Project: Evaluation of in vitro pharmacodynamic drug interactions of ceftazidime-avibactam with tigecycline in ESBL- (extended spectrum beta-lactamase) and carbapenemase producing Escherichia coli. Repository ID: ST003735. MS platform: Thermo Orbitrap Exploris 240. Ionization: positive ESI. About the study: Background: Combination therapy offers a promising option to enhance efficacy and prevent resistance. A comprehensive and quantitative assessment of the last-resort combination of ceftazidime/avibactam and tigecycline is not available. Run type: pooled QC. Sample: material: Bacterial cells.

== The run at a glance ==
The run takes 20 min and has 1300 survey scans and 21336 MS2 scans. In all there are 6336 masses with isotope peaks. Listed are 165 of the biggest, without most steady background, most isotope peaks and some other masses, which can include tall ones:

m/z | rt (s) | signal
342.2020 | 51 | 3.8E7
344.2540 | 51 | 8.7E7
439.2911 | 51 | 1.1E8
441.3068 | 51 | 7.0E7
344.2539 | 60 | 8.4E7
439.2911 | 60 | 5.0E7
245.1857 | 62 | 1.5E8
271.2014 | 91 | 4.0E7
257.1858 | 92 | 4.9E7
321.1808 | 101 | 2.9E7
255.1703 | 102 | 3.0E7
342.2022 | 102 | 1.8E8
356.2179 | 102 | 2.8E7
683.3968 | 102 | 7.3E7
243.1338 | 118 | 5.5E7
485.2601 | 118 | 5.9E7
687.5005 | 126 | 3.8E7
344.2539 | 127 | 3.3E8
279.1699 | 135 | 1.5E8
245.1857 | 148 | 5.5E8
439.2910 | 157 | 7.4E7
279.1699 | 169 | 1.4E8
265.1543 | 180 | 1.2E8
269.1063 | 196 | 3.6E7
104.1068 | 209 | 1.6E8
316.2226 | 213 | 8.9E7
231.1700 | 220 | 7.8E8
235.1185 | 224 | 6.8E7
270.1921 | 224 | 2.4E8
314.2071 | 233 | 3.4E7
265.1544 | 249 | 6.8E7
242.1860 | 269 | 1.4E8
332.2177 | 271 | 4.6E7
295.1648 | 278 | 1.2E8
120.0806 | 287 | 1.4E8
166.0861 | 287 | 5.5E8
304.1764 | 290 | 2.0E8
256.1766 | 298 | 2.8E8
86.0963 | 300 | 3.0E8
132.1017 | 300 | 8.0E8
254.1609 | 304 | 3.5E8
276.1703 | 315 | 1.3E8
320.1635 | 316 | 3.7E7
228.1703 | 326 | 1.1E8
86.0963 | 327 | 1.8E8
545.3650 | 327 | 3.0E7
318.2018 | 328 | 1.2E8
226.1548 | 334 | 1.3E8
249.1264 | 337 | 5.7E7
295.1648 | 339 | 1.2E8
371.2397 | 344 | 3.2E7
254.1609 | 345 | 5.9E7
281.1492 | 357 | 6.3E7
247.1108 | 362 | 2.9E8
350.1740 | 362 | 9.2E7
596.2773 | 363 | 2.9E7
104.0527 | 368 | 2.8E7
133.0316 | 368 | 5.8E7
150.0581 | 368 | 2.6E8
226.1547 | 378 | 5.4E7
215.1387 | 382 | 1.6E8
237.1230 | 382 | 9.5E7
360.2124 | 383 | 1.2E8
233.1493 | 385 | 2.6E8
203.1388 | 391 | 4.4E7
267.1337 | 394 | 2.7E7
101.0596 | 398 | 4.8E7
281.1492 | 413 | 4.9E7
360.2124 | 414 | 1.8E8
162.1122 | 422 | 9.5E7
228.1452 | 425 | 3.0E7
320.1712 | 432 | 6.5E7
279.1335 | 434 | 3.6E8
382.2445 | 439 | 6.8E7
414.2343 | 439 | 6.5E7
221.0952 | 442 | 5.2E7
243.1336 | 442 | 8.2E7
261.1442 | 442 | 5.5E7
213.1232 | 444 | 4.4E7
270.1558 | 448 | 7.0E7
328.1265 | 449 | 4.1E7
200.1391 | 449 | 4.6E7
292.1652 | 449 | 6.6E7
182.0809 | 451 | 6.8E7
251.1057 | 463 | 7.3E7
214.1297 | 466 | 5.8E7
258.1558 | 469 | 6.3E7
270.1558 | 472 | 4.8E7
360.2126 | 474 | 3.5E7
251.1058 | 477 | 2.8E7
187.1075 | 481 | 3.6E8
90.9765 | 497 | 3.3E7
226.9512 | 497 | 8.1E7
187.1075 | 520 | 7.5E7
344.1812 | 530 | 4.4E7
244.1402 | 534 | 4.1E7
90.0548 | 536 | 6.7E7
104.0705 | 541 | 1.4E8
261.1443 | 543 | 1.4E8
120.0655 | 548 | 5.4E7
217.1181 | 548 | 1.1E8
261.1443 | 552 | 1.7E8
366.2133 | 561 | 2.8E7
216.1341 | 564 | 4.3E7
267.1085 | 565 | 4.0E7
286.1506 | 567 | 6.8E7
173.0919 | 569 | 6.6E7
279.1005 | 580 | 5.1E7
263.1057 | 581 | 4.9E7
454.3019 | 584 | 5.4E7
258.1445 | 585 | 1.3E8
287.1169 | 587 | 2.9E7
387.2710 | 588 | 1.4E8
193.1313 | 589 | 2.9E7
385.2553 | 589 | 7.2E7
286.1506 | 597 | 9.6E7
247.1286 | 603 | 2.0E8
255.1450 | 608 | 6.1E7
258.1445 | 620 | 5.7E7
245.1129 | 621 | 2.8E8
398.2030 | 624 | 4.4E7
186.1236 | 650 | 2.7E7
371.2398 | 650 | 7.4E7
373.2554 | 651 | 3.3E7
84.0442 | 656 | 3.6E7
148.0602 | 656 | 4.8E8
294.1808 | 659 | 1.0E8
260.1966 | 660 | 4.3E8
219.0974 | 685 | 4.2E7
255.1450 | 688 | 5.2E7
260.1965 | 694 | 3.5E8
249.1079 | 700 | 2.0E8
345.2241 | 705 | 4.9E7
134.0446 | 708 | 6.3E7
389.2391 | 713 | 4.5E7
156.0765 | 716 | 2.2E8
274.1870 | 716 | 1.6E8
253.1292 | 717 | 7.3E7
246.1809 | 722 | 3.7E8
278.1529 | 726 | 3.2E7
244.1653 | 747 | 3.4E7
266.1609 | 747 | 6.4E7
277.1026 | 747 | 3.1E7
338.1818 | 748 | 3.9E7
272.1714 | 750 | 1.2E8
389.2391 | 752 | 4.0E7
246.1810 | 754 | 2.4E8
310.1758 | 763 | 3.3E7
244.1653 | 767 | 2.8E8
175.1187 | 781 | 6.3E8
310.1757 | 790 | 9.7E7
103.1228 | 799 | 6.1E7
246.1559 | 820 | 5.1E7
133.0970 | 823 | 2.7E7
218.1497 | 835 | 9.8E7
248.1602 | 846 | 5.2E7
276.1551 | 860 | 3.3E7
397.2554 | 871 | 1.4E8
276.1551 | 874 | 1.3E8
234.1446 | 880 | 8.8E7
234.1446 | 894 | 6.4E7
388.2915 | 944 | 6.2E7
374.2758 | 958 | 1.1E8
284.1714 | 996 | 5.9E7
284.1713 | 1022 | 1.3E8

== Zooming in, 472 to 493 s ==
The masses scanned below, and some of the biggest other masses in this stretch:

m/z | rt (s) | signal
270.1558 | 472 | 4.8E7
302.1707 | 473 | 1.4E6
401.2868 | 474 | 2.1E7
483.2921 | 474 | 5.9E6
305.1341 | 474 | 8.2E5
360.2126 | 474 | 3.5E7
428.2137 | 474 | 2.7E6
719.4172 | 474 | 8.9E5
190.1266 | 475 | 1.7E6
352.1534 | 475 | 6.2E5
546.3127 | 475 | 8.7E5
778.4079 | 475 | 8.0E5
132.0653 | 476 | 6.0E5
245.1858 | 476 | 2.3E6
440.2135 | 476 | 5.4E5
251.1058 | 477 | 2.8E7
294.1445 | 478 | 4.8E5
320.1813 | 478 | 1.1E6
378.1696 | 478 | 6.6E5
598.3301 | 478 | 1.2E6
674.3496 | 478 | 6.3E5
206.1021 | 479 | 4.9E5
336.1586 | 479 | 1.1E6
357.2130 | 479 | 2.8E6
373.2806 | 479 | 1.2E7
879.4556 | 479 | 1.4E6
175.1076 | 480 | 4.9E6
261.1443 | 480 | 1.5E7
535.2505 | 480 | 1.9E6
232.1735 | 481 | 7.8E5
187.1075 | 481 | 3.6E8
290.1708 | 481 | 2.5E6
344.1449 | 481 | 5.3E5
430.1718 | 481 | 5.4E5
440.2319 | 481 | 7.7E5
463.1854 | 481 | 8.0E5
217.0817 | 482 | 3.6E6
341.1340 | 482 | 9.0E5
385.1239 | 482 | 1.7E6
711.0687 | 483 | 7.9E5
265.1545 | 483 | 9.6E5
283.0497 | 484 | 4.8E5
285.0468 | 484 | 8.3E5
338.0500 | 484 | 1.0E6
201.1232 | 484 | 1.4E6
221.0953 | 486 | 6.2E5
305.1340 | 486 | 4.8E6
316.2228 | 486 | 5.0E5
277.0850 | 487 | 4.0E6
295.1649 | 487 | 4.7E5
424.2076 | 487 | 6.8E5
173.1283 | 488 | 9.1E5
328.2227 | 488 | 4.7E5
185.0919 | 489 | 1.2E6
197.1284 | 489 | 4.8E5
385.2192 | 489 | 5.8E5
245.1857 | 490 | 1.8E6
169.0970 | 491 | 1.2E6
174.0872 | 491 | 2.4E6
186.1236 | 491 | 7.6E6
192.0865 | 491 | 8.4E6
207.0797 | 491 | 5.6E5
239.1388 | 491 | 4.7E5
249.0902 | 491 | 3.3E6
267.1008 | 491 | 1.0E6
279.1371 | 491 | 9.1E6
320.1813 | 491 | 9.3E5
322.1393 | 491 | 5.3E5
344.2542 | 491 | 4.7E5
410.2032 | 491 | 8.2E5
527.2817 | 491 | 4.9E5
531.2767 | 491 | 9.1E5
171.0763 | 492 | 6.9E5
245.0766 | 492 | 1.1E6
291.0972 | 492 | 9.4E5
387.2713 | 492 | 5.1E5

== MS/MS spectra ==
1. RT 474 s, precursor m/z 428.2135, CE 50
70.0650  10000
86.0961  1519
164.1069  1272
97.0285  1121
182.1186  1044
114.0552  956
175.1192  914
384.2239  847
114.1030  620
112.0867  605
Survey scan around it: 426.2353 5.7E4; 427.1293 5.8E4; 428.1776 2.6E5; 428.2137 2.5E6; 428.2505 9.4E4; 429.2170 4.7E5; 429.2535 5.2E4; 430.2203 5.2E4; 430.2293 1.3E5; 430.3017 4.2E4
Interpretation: Tentative formulas, best first: C18H30N5O7+ 0.38. Small ions: 164.1069 C10H14NO+, 114.0552 C5H8NO2+, 112.0867 C5H10N3+, 97.0285 C5H5O2+, 86.0961 C5H12N+, 70.0650 C4H8N+. Often a marker: 86.0961 (leucine or isoleucine immonium), 70.0650 (proline immonium); isomers are possible.

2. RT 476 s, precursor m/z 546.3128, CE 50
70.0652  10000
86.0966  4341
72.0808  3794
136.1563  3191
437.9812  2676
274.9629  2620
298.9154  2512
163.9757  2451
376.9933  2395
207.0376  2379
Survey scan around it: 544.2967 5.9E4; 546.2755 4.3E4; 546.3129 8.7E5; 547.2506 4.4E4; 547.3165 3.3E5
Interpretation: Tentative composition C24H44N5O9+. The call may need more than this one scan. Much of the strong signal is not assigned to this ion.

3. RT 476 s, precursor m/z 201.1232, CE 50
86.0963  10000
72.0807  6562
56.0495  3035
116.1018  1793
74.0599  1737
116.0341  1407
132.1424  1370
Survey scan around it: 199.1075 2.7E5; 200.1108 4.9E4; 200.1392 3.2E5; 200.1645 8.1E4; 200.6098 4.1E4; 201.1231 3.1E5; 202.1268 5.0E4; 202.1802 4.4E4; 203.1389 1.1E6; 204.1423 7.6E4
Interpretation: Ion formula C9H17N2O3+; adduct and structure open. Class: Carboxylic acids and derivatives.
Peak formulas, by exact mass: 116.0341: C4H6NO3+; 86.0963: C5H12N+; 74.0599: C3H8NO+; 72.0807: C4H10N+; 56.0495: C3H6N+

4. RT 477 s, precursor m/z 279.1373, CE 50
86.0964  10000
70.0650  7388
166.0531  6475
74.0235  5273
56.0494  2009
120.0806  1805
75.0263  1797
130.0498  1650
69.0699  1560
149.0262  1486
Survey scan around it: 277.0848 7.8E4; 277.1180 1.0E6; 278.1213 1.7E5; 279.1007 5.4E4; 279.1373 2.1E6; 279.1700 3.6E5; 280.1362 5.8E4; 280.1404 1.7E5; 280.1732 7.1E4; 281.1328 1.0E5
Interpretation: Likely formula C11H22N2O4S ([M+H]+, ion C11H23N2O4S+). Class: Carboxylic acids and derivatives.
Possible structures for C11H22N2O4S [M+H]+ (probability): Ile-Met(O), CCC(C)C(N)C(=O)NC(CC[S+](C)[O-])C(=O)O 0.32; CC(C)CC(N)C(=O)NC(CCS(C)=O)C(=O)O 0.09; none of these 0.59
Peak formulas, by exact mass: 166.0531: C5H12NO3S+; 149.0262: C5H9O3S+; 130.0498: C5H8NO3+; 120.0806: C8H10N+; 86.0964: C5H12N+; 74.0235: C2H4NO2+; 70.0650: C4H8N+; 69.0699: C5H9+; 56.0494: C3H6N+

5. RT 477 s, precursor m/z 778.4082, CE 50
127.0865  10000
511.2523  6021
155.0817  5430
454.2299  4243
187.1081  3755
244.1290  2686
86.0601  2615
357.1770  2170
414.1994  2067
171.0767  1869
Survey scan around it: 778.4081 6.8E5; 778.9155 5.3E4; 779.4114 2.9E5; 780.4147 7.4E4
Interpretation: Small ions: 171.0767 C7H11N2O3+, 155.0817 C7H11N2O2+, 127.0865 C6H11N2O+, 86.0601 C4H8NO+.

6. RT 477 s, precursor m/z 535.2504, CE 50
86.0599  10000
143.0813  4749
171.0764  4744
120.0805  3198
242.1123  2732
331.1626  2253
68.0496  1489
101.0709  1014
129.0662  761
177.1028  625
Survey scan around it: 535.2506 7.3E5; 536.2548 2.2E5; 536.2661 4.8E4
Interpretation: Likely formula C24H34N6O8 ([M+H]+, ion C24H35N6O8+). Class: Carboxylic acids and derivatives.
Possible structures for C24H34N6O8 [M+H]+ (probability): CC(NC(=O)C(C)NC(=O)CNC(=O)C1CC(O)CN1C(=O)C(Cc1ccccc1)NC(=O)CN)C(=O)O (in silico) 0.19; none of these 0.81
Peak formulas, by exact mass: 331.1626: C15H25NO7+•; 242.1123: C8H14N6O3+•; 177.1028: C10H13N2O+; 171.0764: C7H11N2O3+; 143.0813: C6H11N2O2+; 129.0662: C5H9N2O2+; 120.0805: C8H10N+; 101.0709: C4H9N2O+; 86.0599: C4H8NO+; 68.0496: C4H6N+

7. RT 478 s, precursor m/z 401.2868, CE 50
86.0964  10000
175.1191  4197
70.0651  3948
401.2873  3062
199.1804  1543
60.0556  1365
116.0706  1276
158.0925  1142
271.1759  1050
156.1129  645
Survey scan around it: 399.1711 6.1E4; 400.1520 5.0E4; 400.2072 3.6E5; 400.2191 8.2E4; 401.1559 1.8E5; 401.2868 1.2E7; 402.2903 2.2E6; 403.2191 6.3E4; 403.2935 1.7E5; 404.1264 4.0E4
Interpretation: isoleucylleucylarginine, CCC(C)C(N)C(=O)NC(CC(C)C)C(=O)NC(CCCN=C(N)N)C(=O)O or a close isomer (C18H36N6O4, [M+H]+). Class: Polypeptides.
Peak formulas, by exact mass: 401.2873: C18H37N6O4+ (precursor); 271.1759: C12H23N4O3+; 199.1804: C11H23N2O+; 175.1191: C6H15N4O2+; 158.0925: C6H12N3O2+; 156.1129: C7H14N3O+; 116.0706: C5H10NO2+; 86.0964: C5H12N+; 70.0651: C4H8N+

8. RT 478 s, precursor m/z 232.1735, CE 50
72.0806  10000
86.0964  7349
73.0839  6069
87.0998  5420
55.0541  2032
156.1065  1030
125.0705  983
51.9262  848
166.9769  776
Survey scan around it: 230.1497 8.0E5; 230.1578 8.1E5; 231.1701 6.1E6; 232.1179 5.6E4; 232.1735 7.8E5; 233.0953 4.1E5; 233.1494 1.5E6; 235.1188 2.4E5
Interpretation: Tentatively ValylIsoleucine, CCC(C)C(NC(=O)C(N)C(C)C)C(=O)O or a related isomer (C11H22N2O3, [M+H]+). Class: Carboxylic acids and derivatives. The selected precursor is its M+1 isotope peak.

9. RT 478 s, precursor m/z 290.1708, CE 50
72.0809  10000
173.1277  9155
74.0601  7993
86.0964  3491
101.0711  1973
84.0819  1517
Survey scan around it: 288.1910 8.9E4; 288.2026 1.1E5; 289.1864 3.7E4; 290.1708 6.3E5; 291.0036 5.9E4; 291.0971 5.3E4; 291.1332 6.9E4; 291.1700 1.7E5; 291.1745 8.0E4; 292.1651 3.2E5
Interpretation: Tentatively Thr-Val-Ala, CC(NC(=O)C(NC(=O)C(N)C(C)O)C(C)C)C(=O)O or a related isomer (C12H23N3O5, [M+H]+).
Peak formulas, by exact mass: 173.1277: C8H17N2O2+; 101.0711: C4H9N2O+; 86.0964: C5H12N+; 74.0601: C3H8NO+; 72.0809: C4H10N+

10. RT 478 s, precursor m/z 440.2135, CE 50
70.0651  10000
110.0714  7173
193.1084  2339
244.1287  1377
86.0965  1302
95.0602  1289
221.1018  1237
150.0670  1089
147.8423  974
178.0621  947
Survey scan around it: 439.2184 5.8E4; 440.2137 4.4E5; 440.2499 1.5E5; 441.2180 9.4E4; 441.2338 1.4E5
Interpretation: Tentative formulas, best first: C19H30N5O7+ 0.41. Small ions: 110.0714 C5H8N3+, 95.0602 C5H7N2+, 86.0965 C5H12N+, 70.0651 C4H8N+. Often a marker: 110.0714 (histidine immonium), 70.0651 (proline immonium); isomers are possible.

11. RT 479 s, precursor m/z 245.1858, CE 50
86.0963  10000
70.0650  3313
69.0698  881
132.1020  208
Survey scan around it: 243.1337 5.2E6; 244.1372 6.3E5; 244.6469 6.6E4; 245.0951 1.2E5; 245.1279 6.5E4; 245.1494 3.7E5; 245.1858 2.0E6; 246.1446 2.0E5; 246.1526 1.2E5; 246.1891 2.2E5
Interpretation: Tentatively H-Leu-Ile-OH, CCC(C)C(NC(=O)C(N)CC(C)C)C(=O)O or a related isomer (C12H24N2O3, [M+H]+). Class: Carboxylic acids and derivatives.
Peak formulas, by exact mass: 86.0963: C5H12N+; 70.0650: C4H8N+; 69.0698: C5H9+

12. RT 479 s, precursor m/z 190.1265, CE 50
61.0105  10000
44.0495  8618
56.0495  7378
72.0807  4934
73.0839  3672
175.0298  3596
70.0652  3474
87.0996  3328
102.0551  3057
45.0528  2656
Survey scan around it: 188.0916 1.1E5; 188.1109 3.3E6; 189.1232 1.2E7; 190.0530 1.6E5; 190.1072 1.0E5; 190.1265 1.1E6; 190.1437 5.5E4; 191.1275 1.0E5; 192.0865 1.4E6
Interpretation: Ion formula C8H17N2O3+; adduct and structure open. The selected precursor is its M+1 isotope peak.

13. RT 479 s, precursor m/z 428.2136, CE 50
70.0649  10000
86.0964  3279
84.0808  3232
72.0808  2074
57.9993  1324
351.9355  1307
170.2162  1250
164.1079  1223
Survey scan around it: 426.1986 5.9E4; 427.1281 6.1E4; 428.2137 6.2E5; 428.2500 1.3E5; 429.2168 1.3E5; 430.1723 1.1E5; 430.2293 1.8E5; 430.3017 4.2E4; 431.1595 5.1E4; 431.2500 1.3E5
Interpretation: Small ions: 86.0964 C5H12N+, 84.0808 C5H10N+, 72.0808 C4H10N+, 70.0649 C4H8N+. Often a marker: 86.0964 (leucine or isoleucine immonium), 84.0808 (lysine or pipecolate immonium), 70.0649 (proline immonium); isomers are possible.

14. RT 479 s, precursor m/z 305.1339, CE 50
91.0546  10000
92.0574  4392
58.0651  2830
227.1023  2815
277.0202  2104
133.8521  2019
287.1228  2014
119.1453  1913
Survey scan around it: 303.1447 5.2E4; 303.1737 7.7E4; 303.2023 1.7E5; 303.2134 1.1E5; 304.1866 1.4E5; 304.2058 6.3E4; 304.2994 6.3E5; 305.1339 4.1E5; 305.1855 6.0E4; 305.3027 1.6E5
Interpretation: Likely formula C12H20N2O7 ([M+H]+, ion C12H21N2O7+). This scan alone may not settle the call.
Possible structures for C12H20N2O7 [M+H]+ (probability): OCC(O)C(O)Cc1cncc(C(O)C(O)C(O)CO)n1 0.21; Deoxyfructosazine, OCC(O)C(O)Cc1cnc(C(O)C(O)C(O)CO)cn1 0.16; OCC(O)CC(O)c1cnc(C(O)C(O)C(O)CO)cn1 0.04; CC(O)C(O)C(O)c1cnc(C(O)C(O)C(O)CO)cn1 0.03; none of these 0.56
Peak formulas, by exact mass: 287.1228: C12H19N2O6+; 227.1023: C10H15N2O4+; 91.0546: C7H7+; 58.0651: C3H8N+

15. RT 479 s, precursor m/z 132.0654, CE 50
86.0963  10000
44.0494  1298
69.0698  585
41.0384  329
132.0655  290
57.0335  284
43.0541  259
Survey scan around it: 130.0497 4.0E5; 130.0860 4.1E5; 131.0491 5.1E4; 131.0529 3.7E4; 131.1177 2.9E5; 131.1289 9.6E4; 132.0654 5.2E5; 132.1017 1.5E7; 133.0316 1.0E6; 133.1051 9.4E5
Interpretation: Ion formula C5H10NO3+; adduct and structure open. Much of the strong signal is not assigned to this ion. The spectrum may be mixed.

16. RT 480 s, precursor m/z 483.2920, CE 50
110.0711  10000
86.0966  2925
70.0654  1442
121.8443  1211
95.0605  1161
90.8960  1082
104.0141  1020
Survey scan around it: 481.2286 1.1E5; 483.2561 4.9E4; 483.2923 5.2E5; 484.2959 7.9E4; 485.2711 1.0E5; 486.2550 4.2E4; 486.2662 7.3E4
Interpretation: Ion formula C22H39N6O6+; adduct and structure open. Class: Polypeptides. This scan alone may not settle the call.
Peak formulas, by exact mass: 110.0711: C5H8N3+; 95.0605: C5H7N2+; 86.0966: C5H12N+; 70.0654: C4H8N+

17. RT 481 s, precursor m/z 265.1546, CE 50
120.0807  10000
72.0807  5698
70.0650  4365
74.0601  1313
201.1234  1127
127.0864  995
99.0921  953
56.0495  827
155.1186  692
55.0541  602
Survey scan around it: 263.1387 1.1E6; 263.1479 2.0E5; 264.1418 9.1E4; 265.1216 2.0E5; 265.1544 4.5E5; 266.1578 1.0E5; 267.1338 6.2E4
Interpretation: Likely formula C14H20N2O3 ([M+H]+, ion C14H21N2O3+). Class: Carboxylic acids and derivatives.
Peak formulas, by exact mass: 201.1234: C9H17N2O3+; 155.1186: C8H15N2O+; 127.0864: C6H11N2O+; 120.0807: C8H10N+; 99.0921: C5H11N2+; 74.0601: C3H8NO+; 72.0807: C4H10N+; 70.0650: C4H8N+; 56.0495: C3H6N+; 55.0541: C4H7+

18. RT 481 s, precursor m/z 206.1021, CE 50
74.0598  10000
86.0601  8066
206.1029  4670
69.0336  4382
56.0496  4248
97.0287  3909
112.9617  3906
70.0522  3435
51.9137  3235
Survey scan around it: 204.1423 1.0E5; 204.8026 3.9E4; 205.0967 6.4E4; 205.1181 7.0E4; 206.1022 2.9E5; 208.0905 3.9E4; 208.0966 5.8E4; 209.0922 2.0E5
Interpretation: Tentative composition C8H16NO5+.
Peak formulas, by exact mass: 206.1029: C8H16NO5+ (precursor); 97.0287: C5H5O2+; 86.0601: C4H8NO+; 74.0598: C3H8NO+; 69.0336: C4H5O+; 56.0496: C3H6N+

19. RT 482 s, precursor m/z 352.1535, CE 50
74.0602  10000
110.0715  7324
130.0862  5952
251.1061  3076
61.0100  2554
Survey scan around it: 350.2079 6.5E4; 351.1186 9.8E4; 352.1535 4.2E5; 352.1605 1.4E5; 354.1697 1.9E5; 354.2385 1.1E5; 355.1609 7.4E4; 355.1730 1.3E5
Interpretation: Likely formula C13H25N3O6S ([M+H]+, ion C13H26N3O6S+). This scan alone may not settle the call.
Possible structures for C13H25N3O6S [M+H]+ (probability): Thr-Thr-Met, CSCCC(NC(=O)C(NC(=O)C(N)C(C)O)C(C)O)C(=O)O 0.47; none of these 0.53
Peak formulas, by exact mass: 251.1061: C9H19N2O4S+; 130.0862: C6H12NO2+; 110.0715: C5H8N3+; 74.0602: C3H8NO+; 61.0100: C2H5S+

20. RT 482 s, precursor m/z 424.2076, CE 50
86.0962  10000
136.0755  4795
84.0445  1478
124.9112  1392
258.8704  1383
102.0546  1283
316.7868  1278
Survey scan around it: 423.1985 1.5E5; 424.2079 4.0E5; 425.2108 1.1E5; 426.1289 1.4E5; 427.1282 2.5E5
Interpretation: Tentatively Ile-Glu-Tyr, CCC(C)C(N)C(=O)NC(CCC(=O)O)C(=O)NC(Cc1ccc(O)cc1)C(=O)O or a related isomer (C20H29N3O7, [M+H]+). Class: Polypeptides.
Possible structures for C20H29N3O7 [M+H]+ (probability): Ile-Glu-Tyr, CCC(C)C(N)C(=O)NC(CCC(=O)O)C(=O)NC(Cc1ccc(O)cc1)C(=O)O 0.31; Leu-Glu-Tyr, CC(C)CC(N)C(=O)NC(CCC(=O)O)C(=O)NC(Cc1ccc(O)cc1)C(=O)O 0.05; none of these 0.64
Peak formulas, by exact mass: 136.0755: C8H10NO+; 102.0546: C4H8NO2+; 86.0962: C5H12N+; 84.0445: C4H6NO+

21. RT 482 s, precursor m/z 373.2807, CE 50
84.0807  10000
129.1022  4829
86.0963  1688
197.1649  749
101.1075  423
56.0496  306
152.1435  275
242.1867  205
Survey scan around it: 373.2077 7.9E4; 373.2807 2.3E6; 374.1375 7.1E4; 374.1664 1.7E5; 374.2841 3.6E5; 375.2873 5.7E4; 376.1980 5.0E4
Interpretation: Tentatively Leu-Lys-Leu, CC(C)CC(N)C(=O)NC(CCCCN)C(=O)NC(CC(C)C)C(=O)O or a related isomer (C18H36N4O4, [M+H]+). Class: Polypeptides.
Peak formulas, by exact mass: 197.1649: C11H21N2O+; 129.1022: C6H13N2O+; 101.1075: C5H13N2+; 86.0963: C5H12N+; 84.0807: C5H10N+

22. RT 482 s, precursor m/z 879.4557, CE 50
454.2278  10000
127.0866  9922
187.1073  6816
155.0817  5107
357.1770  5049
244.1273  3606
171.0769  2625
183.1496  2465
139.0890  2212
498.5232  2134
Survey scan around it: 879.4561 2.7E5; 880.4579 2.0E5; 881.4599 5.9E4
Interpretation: Tentative composition C39H63N10O13+.
Peak formulas, by exact mass: 244.1273: C8H16N6O3+•; 187.1073: C8H15N2O3+; 183.1496: C10H19N2O+; 171.0769: C7H11N2O3+; 155.0817: C7H11N2O2+; 127.0866: C6H11N2O+

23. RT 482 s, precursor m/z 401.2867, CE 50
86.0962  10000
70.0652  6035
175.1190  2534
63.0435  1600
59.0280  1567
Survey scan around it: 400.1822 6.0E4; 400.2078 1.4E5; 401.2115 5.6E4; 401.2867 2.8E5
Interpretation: [M+H]+ of C18H36N6O4; probably leucylleucylarginine, CC(C)CC(N)C(=O)NC(CC(C)C)C(=O)NC(CCCN=C(N)N)C(=O)O or a near isomer.
Peak formulas, by exact mass: 175.1190: C6H15N4O2+; 86.0962: C5H12N+; 70.0652: C4H8N+; 63.0435: C2H7O2+

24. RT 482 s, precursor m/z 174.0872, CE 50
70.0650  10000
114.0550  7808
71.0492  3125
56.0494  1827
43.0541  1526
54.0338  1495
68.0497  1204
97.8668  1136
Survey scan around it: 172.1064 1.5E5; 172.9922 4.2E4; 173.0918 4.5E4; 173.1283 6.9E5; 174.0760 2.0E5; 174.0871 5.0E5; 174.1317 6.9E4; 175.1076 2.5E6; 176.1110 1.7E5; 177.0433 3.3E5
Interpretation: Tentatively 2-oxoarginine, N=C(N)NCCCC(=O)C(=O)O (C6H11N3O3, [M+H]+). Class: Carboxylic acids and derivatives.
Possible structures for C6H11N3O3 [M+H]+ (probability): 2-oxoarginine, N=C(N)NCCCC(=O)C(=O)O 0.67; none of these 0.33
Peak formulas, by exact mass: 114.0550: C5H8NO2+; 71.0492: C4H7O+; 70.0650: C4H8N+; 68.0497: C4H6N+; 56.0494: C3H6N+; 54.0338: C3H4N+; 43.0541: C3H7+

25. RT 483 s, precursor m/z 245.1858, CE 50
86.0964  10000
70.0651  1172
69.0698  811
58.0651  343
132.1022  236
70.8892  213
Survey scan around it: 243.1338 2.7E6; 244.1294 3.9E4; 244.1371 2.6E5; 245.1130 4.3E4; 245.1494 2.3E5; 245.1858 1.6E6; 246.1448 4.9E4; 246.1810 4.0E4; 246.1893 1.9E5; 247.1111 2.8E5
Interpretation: Tentatively H-Leu-Ile-OH, CCC(C)C(NC(=O)C(N)CC(C)C)C(=O)O or a related isomer (C12H24N2O3, [M+H]+). Class: Carboxylic acids and derivatives.
Peak formulas, by exact mass: 86.0964: C5H12N+; 70.0651: C4H8N+; 69.0698: C5H9+

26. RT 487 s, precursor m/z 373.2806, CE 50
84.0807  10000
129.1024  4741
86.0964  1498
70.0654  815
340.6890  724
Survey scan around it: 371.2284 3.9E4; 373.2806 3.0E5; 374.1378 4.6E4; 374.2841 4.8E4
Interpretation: Tentatively Leu-Lys-Leu, CC(C)CC(N)C(=O)NC(CCCCN)C(=O)NC(CC(C)C)C(=O)O or a related isomer (C18H36N4O4, [M+H]+).
Peak formulas, by exact mass: 129.1024: C6H13N2O+; 86.0964: C5H12N+; 84.0807: C5H10N+; 70.0654: C4H8N+

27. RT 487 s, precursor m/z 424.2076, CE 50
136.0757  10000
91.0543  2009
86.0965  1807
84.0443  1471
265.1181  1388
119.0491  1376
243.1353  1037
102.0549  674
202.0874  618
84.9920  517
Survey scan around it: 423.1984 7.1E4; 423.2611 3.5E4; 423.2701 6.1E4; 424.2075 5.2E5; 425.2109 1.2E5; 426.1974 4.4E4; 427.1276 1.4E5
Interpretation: Tentatively Tyr-Ile-Glu, CCC(C)C(NC(=O)C(N)Cc1ccc(O)cc1)C(=O)NC(CCC(=O)O)C(=O)O or a related isomer (C20H29N3O7, [M+H]+). Class: Polypeptides.
Peak formulas, by exact mass: 265.1181: C13H17N2O4+; 136.0757: C8H10NO+; 119.0491: C8H7O+; 102.0549: C4H8NO2+; 91.0543: C7H7+; 86.0965: C5H12N+; 84.9920: C3HO3+; 84.0443: C4H6NO+

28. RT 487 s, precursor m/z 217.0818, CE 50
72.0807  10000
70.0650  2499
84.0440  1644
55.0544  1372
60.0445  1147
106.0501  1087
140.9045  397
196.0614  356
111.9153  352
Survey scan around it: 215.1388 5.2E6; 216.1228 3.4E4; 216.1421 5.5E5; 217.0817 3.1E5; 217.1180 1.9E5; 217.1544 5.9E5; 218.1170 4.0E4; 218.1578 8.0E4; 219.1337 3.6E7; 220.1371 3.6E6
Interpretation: Tentative composition C8H13N2O5+. The spectrum may be mixed.
Possible structures (probability): O=C1CCC(C(=O)NC(CO)C(=O)O)N1 as [M+H]+ 0.08; H-glu-ser-oh, NC(CCC(=O)O)C(=O)NC(CO)C(=O)O as [M+H-H2O]+ 0.04; none of these 0.88
Peak formulas, by exact mass: 106.0501: C3H8NO3+; 84.0440: C4H6NO+; 72.0807: C4H10N+; 70.0650: C4H8N+; 60.0445: C2H6NO+; 55.0544: C4H7+

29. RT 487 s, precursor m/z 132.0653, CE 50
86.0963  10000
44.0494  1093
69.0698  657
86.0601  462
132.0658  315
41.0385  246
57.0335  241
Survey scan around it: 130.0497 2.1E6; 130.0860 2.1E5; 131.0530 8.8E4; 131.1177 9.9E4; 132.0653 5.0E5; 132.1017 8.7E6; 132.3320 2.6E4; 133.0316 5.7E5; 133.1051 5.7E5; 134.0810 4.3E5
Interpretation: Ion formula C5H10NO3+; adduct and structure open. Much of the strong signal is not assigned to this ion. The spectrum may be mixed.

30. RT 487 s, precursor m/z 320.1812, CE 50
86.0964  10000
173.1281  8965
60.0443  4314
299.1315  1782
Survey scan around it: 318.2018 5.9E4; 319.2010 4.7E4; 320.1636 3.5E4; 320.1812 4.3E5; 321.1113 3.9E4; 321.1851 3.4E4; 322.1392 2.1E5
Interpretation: Tentative composition C13H26N3O6+.
Possible structures for C13H25N3O6 [M+H]+ (probability): Ser-Ile-Thr, CCC(C)C(NC(=O)C(N)CO)C(=O)NC(C(=O)O)C(C)O 0.07; Ser-Leu-Thr, CC(C)CC(NC(=O)C(N)CO)C(=O)NC(C(=O)O)C(C)O 0.07; Leu-Ser-Thr, CC(C)CC(N)C(=O)NC(CO)C(=O)NC(C(=O)O)C(C)O 0.04; none of these 0.82
Peak formulas, by exact mass: 173.1281: C8H17N2O2+; 86.0964: C5H12N+; 60.0443: C2H6NO+

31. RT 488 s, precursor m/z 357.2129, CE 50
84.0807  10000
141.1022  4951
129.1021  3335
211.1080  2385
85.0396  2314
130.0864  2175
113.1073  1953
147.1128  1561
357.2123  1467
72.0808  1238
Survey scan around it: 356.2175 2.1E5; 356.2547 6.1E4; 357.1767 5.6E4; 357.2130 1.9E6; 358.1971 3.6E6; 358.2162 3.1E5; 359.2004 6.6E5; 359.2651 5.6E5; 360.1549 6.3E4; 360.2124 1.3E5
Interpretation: Likely formula C16H28N4O5 ([M+H]+, ion C16H29N4O5+).
Possible structures for C16H28N4O5 [M+H]+ (probability): PyroGlu-Val-Lys, CC(C)C(NC(=O)C1CCC(=O)N1)C(=O)NC(CCCCN)C(=O)O 0.26; none of these 0.74
Peak formulas, by exact mass: 357.2123: C16H29N4O5+ (precursor); 211.1080: C10H15N2O3+; 147.1128: C6H15N2O2+; 141.1022: C7H13N2O+; 130.0864: C6H12NO2+; 129.1021: C6H13N2O+; 113.1073: C6H13N2+; 85.0396: C3H5N2O+; 84.0807: C5H10N+; 72.0808: C4H10N+

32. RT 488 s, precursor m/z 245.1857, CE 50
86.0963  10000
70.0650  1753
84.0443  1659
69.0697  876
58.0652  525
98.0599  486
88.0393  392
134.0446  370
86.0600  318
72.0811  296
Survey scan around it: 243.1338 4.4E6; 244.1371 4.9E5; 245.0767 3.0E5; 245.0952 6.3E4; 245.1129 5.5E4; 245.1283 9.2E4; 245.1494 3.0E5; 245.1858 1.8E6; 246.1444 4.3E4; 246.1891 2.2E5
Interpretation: Tentatively H-Leu-Ile-OH, CCC(C)C(NC(=O)C(N)CC(C)C)C(=O)O or a related isomer (C12H24N2O3, [M+H]+).
Peak formulas, by exact mass: 98.0599: C5H8NO+; 86.0963: C5H12N+; 84.0443: C4H6NO+; 70.0650: C4H8N+; 69.0697: C5H9+; 58.0652: C3H8N+

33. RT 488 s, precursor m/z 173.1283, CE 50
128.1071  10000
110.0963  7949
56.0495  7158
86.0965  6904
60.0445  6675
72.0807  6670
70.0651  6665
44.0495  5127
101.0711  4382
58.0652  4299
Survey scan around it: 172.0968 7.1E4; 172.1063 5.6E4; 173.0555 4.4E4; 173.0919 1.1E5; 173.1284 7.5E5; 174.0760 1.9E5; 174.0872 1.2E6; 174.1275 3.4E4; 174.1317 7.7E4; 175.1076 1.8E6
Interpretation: Likely formula C8H16N2O2 ([M+H]+, ion C8H17N2O2+).
Peak formulas, by exact mass: 128.1071: C7H14NO+; 110.0963: C7H12N+; 101.0711: C4H9N2O+; 86.0965: C5H12N+; 72.0807: C4H10N+; 70.0651: C4H8N+; 60.0445: C2H6NO+; 58.0652: C3H8N+; 56.0495: C3H6N+; 44.0495: C2H6N+

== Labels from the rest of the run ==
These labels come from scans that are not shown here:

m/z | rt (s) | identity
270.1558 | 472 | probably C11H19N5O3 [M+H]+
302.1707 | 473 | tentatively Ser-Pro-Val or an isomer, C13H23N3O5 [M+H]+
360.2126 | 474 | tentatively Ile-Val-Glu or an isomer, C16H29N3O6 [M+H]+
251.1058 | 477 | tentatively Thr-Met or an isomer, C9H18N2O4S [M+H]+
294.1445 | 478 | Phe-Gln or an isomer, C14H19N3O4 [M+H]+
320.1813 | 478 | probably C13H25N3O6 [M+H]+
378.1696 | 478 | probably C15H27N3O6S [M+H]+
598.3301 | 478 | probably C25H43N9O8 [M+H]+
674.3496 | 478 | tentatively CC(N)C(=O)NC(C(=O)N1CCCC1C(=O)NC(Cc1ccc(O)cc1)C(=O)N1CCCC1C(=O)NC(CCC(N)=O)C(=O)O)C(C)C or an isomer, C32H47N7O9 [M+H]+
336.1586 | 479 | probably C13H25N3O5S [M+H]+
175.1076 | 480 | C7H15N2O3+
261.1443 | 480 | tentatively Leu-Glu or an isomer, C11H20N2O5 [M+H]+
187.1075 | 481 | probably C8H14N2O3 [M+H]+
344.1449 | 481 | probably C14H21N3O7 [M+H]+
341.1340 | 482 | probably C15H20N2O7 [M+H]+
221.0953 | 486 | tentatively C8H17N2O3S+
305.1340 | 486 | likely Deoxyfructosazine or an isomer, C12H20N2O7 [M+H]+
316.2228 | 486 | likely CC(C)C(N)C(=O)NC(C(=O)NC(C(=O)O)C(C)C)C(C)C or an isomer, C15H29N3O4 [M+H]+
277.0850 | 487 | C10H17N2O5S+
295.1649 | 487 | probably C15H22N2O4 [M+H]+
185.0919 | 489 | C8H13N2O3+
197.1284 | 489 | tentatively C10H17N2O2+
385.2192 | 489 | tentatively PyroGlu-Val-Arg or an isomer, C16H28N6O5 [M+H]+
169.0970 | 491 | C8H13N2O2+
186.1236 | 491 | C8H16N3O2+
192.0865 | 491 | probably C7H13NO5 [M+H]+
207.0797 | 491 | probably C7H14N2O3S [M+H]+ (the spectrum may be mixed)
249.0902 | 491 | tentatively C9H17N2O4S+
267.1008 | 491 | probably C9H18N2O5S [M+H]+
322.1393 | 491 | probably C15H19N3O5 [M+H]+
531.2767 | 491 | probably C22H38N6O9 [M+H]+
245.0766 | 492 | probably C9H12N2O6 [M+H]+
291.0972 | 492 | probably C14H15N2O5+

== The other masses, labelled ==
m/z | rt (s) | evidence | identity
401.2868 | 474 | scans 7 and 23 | isoleucylleucylarginine or an isomer, C18H36N6O4 [M+H]+
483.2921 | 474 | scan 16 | probably C22H39N6O6+
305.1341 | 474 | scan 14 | probably C12H20N2O7 [M+H]+
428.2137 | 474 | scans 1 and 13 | not assigned
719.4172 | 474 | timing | probably [2M+H]+ of the molecule that gives 360.2126 (tentatively Ile-Val-Glu or an isomer)
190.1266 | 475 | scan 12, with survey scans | probably an isotope peak of 189.1232
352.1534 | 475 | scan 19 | probably C13H25N3O6S [M+H]+
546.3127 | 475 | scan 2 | tentatively C24H44N5O9+ (the spectrum may be mixed)
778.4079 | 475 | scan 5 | not assigned
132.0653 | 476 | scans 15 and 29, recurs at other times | probably C5H10NO3+ (the spectrum may be mixed) (perhaps background, or a peak's tail)
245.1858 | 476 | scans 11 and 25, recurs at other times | tentatively H-Leu-Ile-OH or an isomer, C12H24N2O3 [M+H]+ (perhaps background, or a peak's tail)
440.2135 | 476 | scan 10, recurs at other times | not assigned (perhaps background, or a peak's tail)
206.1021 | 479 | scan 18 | tentatively C8H16NO5+
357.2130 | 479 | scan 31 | probably C16H28N4O5 [M+H]+
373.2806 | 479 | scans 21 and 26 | tentatively Leu-Lys-Leu or an isomer, C18H36N4O4 [M+H]+
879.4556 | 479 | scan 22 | tentatively C39H63N10O13+
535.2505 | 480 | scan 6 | probably C24H34N6O8 [M+H]+
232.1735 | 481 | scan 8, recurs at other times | perhaps an isotope peak of C11H23N2O3+ (perhaps background, or a peak's tail)
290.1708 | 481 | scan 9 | tentatively Thr-Val-Ala or an isomer, C12H23N3O5 [M+H]+
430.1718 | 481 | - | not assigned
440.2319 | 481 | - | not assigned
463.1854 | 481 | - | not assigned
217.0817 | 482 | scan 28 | tentatively C8H13N2O5+ (the spectrum may be mixed)
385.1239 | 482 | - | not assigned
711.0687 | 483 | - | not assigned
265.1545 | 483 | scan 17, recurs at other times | probably C14H20N2O3 [M+H]+ (perhaps background, or a peak's tail)
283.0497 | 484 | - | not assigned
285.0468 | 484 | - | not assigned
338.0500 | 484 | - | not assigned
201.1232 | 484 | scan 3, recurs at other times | C9H17N2O3+ (perhaps background, or a peak's tail)
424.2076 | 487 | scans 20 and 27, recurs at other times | tentatively Ile-Glu-Tyr or an isomer, C20H29N3O7 [M+H]+ (perhaps background, or a peak's tail)
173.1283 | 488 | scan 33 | probably C8H16N2O2 [M+H]+
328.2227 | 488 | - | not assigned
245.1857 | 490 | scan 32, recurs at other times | tentatively H-Leu-Ile-OH or an isomer, C12H24N2O3 [M+H]+ (perhaps background, or a peak's tail)
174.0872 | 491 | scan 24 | tentatively 2-oxoarginine, C6H11N3O3 [M+H]+
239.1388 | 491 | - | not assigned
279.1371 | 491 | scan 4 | probably C11H22N2O4S [M+H]+
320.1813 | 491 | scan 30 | tentatively C13H26N3O6+
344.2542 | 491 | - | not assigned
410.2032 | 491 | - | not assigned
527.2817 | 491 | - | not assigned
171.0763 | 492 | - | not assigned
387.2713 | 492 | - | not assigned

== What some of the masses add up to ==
- At 474 s, 2 masses probably come from one molecule, tentatively Ile-Val-Glu or an isomer (C16H29N3O6): 360.2126 [M+H]+ and 719.4172 [2M+H]+.